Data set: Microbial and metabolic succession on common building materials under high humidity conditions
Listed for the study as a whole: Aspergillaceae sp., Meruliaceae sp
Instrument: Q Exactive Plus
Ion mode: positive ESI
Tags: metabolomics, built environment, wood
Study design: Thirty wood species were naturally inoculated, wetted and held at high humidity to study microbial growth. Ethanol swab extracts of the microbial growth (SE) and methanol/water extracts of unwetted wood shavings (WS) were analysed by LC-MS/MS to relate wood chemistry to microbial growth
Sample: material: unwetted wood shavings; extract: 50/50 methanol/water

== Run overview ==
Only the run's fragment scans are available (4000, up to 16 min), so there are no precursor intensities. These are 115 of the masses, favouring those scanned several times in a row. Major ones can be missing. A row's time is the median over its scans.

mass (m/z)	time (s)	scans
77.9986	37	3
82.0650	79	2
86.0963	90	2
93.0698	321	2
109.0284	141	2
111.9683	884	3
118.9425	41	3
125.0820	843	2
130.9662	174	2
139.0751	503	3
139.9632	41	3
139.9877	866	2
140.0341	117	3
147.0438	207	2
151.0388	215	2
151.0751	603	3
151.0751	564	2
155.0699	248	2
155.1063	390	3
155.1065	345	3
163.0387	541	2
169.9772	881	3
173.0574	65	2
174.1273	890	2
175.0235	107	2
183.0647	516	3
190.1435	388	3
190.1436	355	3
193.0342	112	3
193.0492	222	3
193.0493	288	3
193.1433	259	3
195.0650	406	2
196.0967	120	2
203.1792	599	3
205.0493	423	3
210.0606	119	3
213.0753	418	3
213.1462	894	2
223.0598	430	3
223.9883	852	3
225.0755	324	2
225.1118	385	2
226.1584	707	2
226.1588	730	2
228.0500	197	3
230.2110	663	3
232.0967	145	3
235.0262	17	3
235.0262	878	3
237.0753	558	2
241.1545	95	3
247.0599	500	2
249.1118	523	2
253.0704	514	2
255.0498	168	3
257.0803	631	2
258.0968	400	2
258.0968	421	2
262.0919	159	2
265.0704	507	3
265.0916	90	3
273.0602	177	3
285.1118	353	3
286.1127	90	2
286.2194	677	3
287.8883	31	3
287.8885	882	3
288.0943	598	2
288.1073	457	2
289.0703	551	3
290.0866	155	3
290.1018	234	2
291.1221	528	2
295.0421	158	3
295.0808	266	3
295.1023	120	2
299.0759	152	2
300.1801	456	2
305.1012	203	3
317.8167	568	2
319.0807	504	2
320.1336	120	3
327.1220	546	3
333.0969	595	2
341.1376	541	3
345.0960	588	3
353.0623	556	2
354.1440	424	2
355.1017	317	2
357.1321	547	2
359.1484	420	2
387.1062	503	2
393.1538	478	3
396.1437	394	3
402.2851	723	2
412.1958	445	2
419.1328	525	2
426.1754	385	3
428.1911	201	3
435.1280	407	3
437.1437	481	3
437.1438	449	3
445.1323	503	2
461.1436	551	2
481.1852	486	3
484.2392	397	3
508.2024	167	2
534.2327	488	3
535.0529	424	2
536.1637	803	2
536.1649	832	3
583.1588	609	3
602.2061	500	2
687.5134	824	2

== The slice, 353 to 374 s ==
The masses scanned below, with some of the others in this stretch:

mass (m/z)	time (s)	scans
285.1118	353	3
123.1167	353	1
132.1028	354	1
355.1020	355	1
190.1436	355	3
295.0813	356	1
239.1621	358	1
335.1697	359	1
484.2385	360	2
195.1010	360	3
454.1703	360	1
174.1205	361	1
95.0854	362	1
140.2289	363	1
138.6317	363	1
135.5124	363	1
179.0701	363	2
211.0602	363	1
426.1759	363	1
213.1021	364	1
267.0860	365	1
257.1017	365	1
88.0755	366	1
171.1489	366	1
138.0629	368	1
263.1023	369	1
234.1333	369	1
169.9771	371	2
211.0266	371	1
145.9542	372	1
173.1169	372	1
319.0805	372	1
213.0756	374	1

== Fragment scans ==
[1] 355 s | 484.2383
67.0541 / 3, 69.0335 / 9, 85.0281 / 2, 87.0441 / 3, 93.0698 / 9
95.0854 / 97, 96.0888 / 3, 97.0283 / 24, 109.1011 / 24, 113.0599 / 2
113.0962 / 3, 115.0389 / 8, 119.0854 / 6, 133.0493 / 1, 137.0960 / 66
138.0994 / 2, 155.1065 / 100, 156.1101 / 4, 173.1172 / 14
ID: Ion C20H38NO12+, likely [M+NH4]+ of C20H34O12; structure open. Estimated probability 0.99. Class: Fatty Acyls.
Peaks: 69.0335 = C4H5O+; 93.0698 = C7H9+; 95.0854 = C7H11+; 97.0283 = C5H5O2+; 109.1011 = C8H13+; 115.0389 = C5H7O3+; 119.0854 = C9H11+; 137.0960 = C9H13O+; 155.1065 = C9H15O2+; 173.1172 = C9H17O3+

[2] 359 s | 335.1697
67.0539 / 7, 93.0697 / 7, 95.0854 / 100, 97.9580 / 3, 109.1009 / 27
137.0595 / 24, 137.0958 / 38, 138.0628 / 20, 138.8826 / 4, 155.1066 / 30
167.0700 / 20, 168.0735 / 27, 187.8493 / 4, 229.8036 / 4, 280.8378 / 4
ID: Ion C15H27O8+, likely [M+H]+ of C15H26O8; structure open. Estimated probability 0.70.
Peaks: 67.0539 = C5H7+; 93.0697 = C7H9+; 95.0854 = C7H11+; 109.1009 = C8H13+; 137.0595 = C8H9O2+; 137.0958 = C9H13O+; 155.1066 = C9H15O2+; 167.0700 = C9H11O3+

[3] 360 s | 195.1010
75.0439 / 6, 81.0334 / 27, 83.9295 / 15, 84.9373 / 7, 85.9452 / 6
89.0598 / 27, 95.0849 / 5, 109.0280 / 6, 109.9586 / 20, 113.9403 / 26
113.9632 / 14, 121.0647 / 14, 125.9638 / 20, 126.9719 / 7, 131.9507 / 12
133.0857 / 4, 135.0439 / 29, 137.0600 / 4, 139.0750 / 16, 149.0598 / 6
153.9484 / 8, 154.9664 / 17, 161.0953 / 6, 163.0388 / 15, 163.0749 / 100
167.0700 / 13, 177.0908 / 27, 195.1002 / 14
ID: Ion C11H15O3+, likely [M+H]+ of C11H14O3; structure open. Estimated probability 0.90.
Peaks: 75.0439 = C3H7O2+; 81.0334 = C5H5O+; 95.0849 = C7H11+; 109.0280 = C6H5O2+; 121.0647 = C8H9O+; 135.0439 = C8H7O2+; 137.0600 = C8H9O2+; 139.0750 = C8H11O2+; 149.0598 = C9H9O2+; 163.0749 = C10H11O2+; 167.0700 = C9H11O3+; 177.0908 = C11H13O2+; 195.1002 = precursor

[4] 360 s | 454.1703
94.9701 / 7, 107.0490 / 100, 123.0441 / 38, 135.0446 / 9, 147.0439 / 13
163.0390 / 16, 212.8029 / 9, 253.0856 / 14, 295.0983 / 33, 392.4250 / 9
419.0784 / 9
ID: Ion C21H28NO10+, likely [M+NH4]+ of C21H24O10; structure open. Estimated probability 0.82.
Peaks: 107.0490 = C7H7O+; 123.0441 = C7H7O2+; 135.0446 = C8H7O2+; 147.0439 = C9H7O2+; 163.0390 = C9H7O3+
Structure candidates for C21H24O10 [M+NH4]+, most likely first: Coatlin A, O=C(c1ccc(O)c(C2OC(CO)C(O)C(O)C2O)c1O)C(O)Cc1ccc(O)cc1: 0.24; none of these: 0.76

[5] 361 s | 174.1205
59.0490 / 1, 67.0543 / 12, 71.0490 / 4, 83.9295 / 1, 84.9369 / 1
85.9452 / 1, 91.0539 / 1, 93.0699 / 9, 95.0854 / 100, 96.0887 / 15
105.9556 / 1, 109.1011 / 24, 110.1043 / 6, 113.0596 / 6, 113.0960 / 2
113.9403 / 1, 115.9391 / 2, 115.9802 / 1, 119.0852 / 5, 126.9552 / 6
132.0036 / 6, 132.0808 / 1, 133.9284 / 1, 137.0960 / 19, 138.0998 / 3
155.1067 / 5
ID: Ion C9H17O3+, likely [M+H]+ of C9H16O3; structure open. The selected precursor is its M+1 isotope peak. Estimated probability 0.90.

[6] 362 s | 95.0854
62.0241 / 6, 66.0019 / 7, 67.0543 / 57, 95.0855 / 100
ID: The ion is C7H11+. Estimated probability 0.99.
Peaks: 67.0543 = C5H7+; 95.0855 = precursor

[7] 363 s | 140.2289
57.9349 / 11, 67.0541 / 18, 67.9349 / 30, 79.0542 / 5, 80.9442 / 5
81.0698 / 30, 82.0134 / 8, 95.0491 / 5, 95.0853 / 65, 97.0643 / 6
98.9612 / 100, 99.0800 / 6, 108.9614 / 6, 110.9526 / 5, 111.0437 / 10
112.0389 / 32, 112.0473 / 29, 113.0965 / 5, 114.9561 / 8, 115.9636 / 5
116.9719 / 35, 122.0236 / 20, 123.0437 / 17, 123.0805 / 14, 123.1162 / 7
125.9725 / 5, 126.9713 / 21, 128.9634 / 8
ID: Unassigned.

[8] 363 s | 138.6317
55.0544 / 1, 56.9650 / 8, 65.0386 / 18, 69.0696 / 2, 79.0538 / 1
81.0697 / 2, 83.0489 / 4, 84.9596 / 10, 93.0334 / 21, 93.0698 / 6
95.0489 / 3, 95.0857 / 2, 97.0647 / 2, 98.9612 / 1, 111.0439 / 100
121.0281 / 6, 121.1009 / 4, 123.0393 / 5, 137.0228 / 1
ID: No confident match or formula.

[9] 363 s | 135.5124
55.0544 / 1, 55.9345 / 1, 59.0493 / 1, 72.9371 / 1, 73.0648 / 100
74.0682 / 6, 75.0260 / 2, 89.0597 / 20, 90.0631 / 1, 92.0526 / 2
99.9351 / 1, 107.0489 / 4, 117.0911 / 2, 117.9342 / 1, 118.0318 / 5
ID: No confident match or formula.

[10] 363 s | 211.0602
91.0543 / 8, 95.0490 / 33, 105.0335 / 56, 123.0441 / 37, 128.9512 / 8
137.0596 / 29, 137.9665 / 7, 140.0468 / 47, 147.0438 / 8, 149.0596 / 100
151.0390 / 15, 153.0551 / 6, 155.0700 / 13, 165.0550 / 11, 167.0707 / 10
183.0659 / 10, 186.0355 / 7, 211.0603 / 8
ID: Ion C10H11O5+, likely [M+H]+ of C10H10O5; structure open. Estimated probability 0.95.
Peaks: 91.0543 = C7H7+; 95.0490 = C6H7O+; 105.0335 = C7H5O+; 123.0441 = C7H7O2+; 137.0596 = C8H9O2+; 140.0468 = C7H8O3+•; 147.0438 = C9H7O2+; 149.0596 = C9H9O2+; 151.0390 = C8H7O3+; 153.0551 = C8H9O3+; 155.0700 = C8H11O3+; 165.0550 = C9H9O3+; 167.0707 = C9H11O3+; 183.0659 = C9H11O4+; 211.0603 = precursor
Structure candidates for C10H10O5 [M+H]+, most likely first: 2-(4-hydroxy-3,5-dimethoxyphenyl)-2-oxoacetaldehyde, COc1cc(C(=O)C=O)cc(OC)c1O: 0.10; COc1cc(C=O)cc(OC)c1OC=O (in silico): 0.09; COc1cc(C=O)c(C=O)c(OC)c1O (in silico): 0.03; none of these: 0.78

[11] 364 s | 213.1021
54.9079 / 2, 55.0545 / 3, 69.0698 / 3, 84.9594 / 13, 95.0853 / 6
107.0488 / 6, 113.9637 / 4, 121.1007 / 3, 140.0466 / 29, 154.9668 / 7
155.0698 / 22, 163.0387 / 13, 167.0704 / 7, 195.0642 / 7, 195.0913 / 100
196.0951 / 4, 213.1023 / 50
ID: Ion C13H13N2O+, likely [M+H]+ of C13H12N2O; structure open. Estimated probability 0.83.
Peaks: 107.0488 = C7H7O+; 195.0913 = C13H11N2+; 213.1023 = precursor

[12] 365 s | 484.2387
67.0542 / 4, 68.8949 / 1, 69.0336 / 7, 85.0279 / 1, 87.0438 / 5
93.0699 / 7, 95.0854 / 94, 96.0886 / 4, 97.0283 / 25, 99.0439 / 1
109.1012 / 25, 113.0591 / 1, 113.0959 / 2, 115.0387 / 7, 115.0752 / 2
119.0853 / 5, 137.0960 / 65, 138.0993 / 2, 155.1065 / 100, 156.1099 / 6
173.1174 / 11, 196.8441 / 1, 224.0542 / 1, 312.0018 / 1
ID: Ion C20H38NO12+, likely [M+NH4]+ of C20H34O12; structure open. Estimated probability 0.99.
Peaks: 67.0542 = C5H7+; 69.0336 = C4H5O+; 87.0438 = C4H7O2+; 93.0699 = C7H9+; 95.0854 = C7H11+; 97.0283 = C5H5O2+; 109.1012 = C8H13+; 115.0387 = C5H7O3+; 119.0853 = C9H11+; 137.0960 = C9H13O+; 155.1065 = C9H15O2+; 173.1174 = C9H17O3+

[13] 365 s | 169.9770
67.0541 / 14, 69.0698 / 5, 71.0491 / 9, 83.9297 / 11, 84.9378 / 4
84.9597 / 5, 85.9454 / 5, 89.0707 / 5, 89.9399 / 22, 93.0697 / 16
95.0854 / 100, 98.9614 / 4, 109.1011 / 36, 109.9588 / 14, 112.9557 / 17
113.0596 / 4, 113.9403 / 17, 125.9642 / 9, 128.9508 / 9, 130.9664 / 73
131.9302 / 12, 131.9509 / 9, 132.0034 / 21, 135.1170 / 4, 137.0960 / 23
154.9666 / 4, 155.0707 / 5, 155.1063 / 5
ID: Probably not a sample metabolite as such: iron adduct ion, FeC4H6N2O2+. Estimated probability 0.97.

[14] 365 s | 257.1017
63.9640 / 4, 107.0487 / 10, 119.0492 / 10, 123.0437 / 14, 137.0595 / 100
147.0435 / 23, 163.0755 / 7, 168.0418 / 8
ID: Tentative composition C12H17O6+. Estimated probability 0.85.
Peaks: 107.0487 = C7H7O+; 119.0492 = C8H7O+; 123.0437 = C7H7O2+; 137.0595 = C8H9O2+; 147.0435 = C9H7O2+; 163.0755 = C10H11O2+
Structure candidates for C12H16O6 [M+H]+, most likely first: CCOC(=O)C1=C(C)OC2(O)CC1C1COC2O1: 0.20; Berfussinol, COC(=O)C(CO)c1cc(OC)c(O)c(OC)c1: 0.05; none of these: 0.75

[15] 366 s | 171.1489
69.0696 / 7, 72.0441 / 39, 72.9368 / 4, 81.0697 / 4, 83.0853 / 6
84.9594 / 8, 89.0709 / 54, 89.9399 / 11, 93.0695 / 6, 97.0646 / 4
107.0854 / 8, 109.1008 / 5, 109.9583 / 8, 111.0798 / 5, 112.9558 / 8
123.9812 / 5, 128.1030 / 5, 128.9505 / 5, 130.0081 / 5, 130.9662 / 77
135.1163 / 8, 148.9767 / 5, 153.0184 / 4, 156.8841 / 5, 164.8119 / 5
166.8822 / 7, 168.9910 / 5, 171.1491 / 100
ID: The ion is C9H19N2O+.

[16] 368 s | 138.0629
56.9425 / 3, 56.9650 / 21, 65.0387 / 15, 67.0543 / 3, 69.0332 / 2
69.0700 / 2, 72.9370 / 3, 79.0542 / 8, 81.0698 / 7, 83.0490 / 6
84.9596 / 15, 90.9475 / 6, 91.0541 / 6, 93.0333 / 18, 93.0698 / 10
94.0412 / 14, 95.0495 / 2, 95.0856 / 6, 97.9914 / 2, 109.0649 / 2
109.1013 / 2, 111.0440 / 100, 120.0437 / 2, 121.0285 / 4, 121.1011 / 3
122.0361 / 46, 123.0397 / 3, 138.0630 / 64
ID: Tentative composition C8H9O2+. The selected precursor is its M+1 isotope peak. Estimated probability 0.76.

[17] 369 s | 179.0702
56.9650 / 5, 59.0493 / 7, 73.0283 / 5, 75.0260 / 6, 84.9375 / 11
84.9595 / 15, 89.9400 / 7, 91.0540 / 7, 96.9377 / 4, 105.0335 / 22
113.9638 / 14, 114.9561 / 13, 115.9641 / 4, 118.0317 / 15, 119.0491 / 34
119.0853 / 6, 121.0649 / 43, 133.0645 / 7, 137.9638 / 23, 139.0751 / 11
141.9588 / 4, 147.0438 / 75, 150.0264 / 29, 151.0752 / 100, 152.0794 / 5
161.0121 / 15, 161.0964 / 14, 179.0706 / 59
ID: Ion C10H11O3+, likely [M+H]+ of C10H10O3; structure open. Estimated probability 0.85.
Peaks: 59.0493 = C3H7O+; 73.0283 = C3H5O2+; 91.0540 = C7H7+; 105.0335 = C7H5O+; 119.0491 = C8H7O+; 121.0649 = C8H9O+; 133.0645 = C9H9O+; 147.0438 = C9H7O2+; 151.0752 = C9H11O2+; 179.0706 = precursor

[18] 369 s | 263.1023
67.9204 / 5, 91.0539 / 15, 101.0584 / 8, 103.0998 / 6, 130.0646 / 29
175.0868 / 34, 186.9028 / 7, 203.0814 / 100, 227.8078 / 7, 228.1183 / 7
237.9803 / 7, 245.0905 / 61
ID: [M+H]+ of C13H14N2O4; a weak lead is O=C(O)CC1NC(=O)C(Cc2ccccc2)NC1=O or something close to it. Estimated probability 0.63. Class: Carboxylic acids and derivatives.
Peaks: 91.0539 = C7H7+; 130.0646 = C9H8N+; 175.0868 = C10H11N2O+; 203.0814 = C11H11N2O2+; 245.0905 = C13H13N2O3+

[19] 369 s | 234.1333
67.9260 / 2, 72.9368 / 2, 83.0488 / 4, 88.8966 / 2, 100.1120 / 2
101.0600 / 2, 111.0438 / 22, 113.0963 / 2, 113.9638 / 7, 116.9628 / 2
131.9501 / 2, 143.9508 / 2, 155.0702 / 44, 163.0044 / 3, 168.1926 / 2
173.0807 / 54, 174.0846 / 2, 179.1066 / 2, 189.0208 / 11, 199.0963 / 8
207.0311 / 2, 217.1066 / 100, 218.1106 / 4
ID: The ion is C10H20NO5+. Estimated probability 1.00.
Peaks: 83.0488 = C5H7O+; 111.0438 = C6H7O2+; 155.0702 = C8H11O3+; 173.0807 = C8H13O4+; 199.0963 = C10H15O4+; 217.1066 = C10H17O5+

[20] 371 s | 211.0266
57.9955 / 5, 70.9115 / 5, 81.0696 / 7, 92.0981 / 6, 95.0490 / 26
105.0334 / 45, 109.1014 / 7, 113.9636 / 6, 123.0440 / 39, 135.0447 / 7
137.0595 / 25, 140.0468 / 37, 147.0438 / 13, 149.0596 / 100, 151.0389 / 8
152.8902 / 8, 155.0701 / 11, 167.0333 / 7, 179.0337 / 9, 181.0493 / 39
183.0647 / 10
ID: Small ions: 123.0440 C7H7O2+, 95.0490 C6H7O+.

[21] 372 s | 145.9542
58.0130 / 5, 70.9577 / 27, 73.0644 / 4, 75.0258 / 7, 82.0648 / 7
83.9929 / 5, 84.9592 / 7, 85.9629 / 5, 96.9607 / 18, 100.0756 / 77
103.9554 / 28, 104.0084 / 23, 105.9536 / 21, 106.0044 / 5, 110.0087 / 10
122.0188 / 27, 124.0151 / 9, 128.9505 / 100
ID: Reads as inorganic or metal-containing ion. Estimated probability 0.80.

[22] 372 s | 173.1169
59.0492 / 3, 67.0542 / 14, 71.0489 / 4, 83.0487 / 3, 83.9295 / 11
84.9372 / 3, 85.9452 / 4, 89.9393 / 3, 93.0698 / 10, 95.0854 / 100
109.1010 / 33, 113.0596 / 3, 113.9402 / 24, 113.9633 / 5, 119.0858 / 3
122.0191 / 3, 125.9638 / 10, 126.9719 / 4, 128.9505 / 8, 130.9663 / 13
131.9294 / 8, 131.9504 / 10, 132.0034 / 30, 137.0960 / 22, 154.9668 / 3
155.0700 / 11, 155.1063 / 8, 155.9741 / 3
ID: Ion C9H17O3+, likely [M+H]+ of C9H16O3; structure open. This scan alone may not settle the call. Estimated probability 0.89.
Peaks: 67.0542 = C5H7+; 71.0489 = C4H7O+; 93.0698 = C7H9+; 95.0854 = C7H11+; 109.1010 = C8H13+; 137.0960 = C9H13O+; 155.1063 = C9H15O2+

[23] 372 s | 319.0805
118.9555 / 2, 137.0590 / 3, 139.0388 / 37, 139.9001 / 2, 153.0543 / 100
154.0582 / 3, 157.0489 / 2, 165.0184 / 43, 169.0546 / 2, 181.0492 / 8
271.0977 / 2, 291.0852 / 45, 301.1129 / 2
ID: Tentative composition C16H15O7+. Estimated probability 0.81.
Peaks: 139.0388 = C7H7O3+; 153.0543 = C8H9O3+; 165.0184 = C8H5O4+; 181.0492 = C9H9O4+; 291.0852 = C15H15O6+
Structure candidates for C16H14O7 [M+H]+, most likely first: COc1c(O)ccc(C2COc3cc(O)cc(O)c3C2=O)c1O: 0.09; COc1ccc(C2COc3cc(O)cc(O)c3C2=O)c(O)c1O: 0.06; none of these: 0.85

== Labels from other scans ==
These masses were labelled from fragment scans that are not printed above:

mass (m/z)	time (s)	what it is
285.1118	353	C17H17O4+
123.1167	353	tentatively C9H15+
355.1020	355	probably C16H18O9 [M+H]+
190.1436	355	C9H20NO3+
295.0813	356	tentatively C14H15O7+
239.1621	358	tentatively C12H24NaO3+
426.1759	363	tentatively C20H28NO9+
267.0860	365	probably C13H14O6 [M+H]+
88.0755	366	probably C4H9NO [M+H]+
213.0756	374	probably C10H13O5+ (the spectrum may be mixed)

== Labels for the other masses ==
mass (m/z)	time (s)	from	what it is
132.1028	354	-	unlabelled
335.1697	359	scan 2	probably C15H26O8 [M+H]+
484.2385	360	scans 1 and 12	probably C20H34O12 [M+NH4]+
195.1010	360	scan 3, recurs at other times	probably C11H14O3 [M+H]+ (perhaps background, or a peak's tail)
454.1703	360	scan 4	probably C21H24O10 [M+NH4]+
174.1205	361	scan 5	perhaps an isotope peak of C9H17O3+
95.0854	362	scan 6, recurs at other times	C7H11+ (perhaps background, or a peak's tail)
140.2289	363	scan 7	unlabelled
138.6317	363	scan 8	unlabelled
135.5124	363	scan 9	unlabelled
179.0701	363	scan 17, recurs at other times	probably C10H10O3 [M+H]+ (perhaps background, or a peak's tail)
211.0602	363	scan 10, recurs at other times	probably C10H10O5 [M+H]+ (perhaps background, or a peak's tail)
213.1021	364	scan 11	probably C13H12N2O [M+H]+
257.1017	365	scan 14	tentatively C12H17O6+
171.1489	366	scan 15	probably C9H19N2O+
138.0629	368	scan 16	perhaps an isotope peak of C8H9O2+
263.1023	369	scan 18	tentatively O=C(O)CC1NC(=O)C(Cc2ccccc2)NC1=O or an isomer, C13H14N2O4 [M+H]+
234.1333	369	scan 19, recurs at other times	C10H20NO5+ (perhaps background, or a peak's tail)
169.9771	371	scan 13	probably an iron adduct ion
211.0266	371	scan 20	unlabelled
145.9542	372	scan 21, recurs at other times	probably an inorganic or metal-containing ion (perhaps background, or a peak's tail)
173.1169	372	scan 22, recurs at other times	probably C9H16O3 [M+H]+ (perhaps background, or a peak's tail)
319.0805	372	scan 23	tentatively C16H15O7+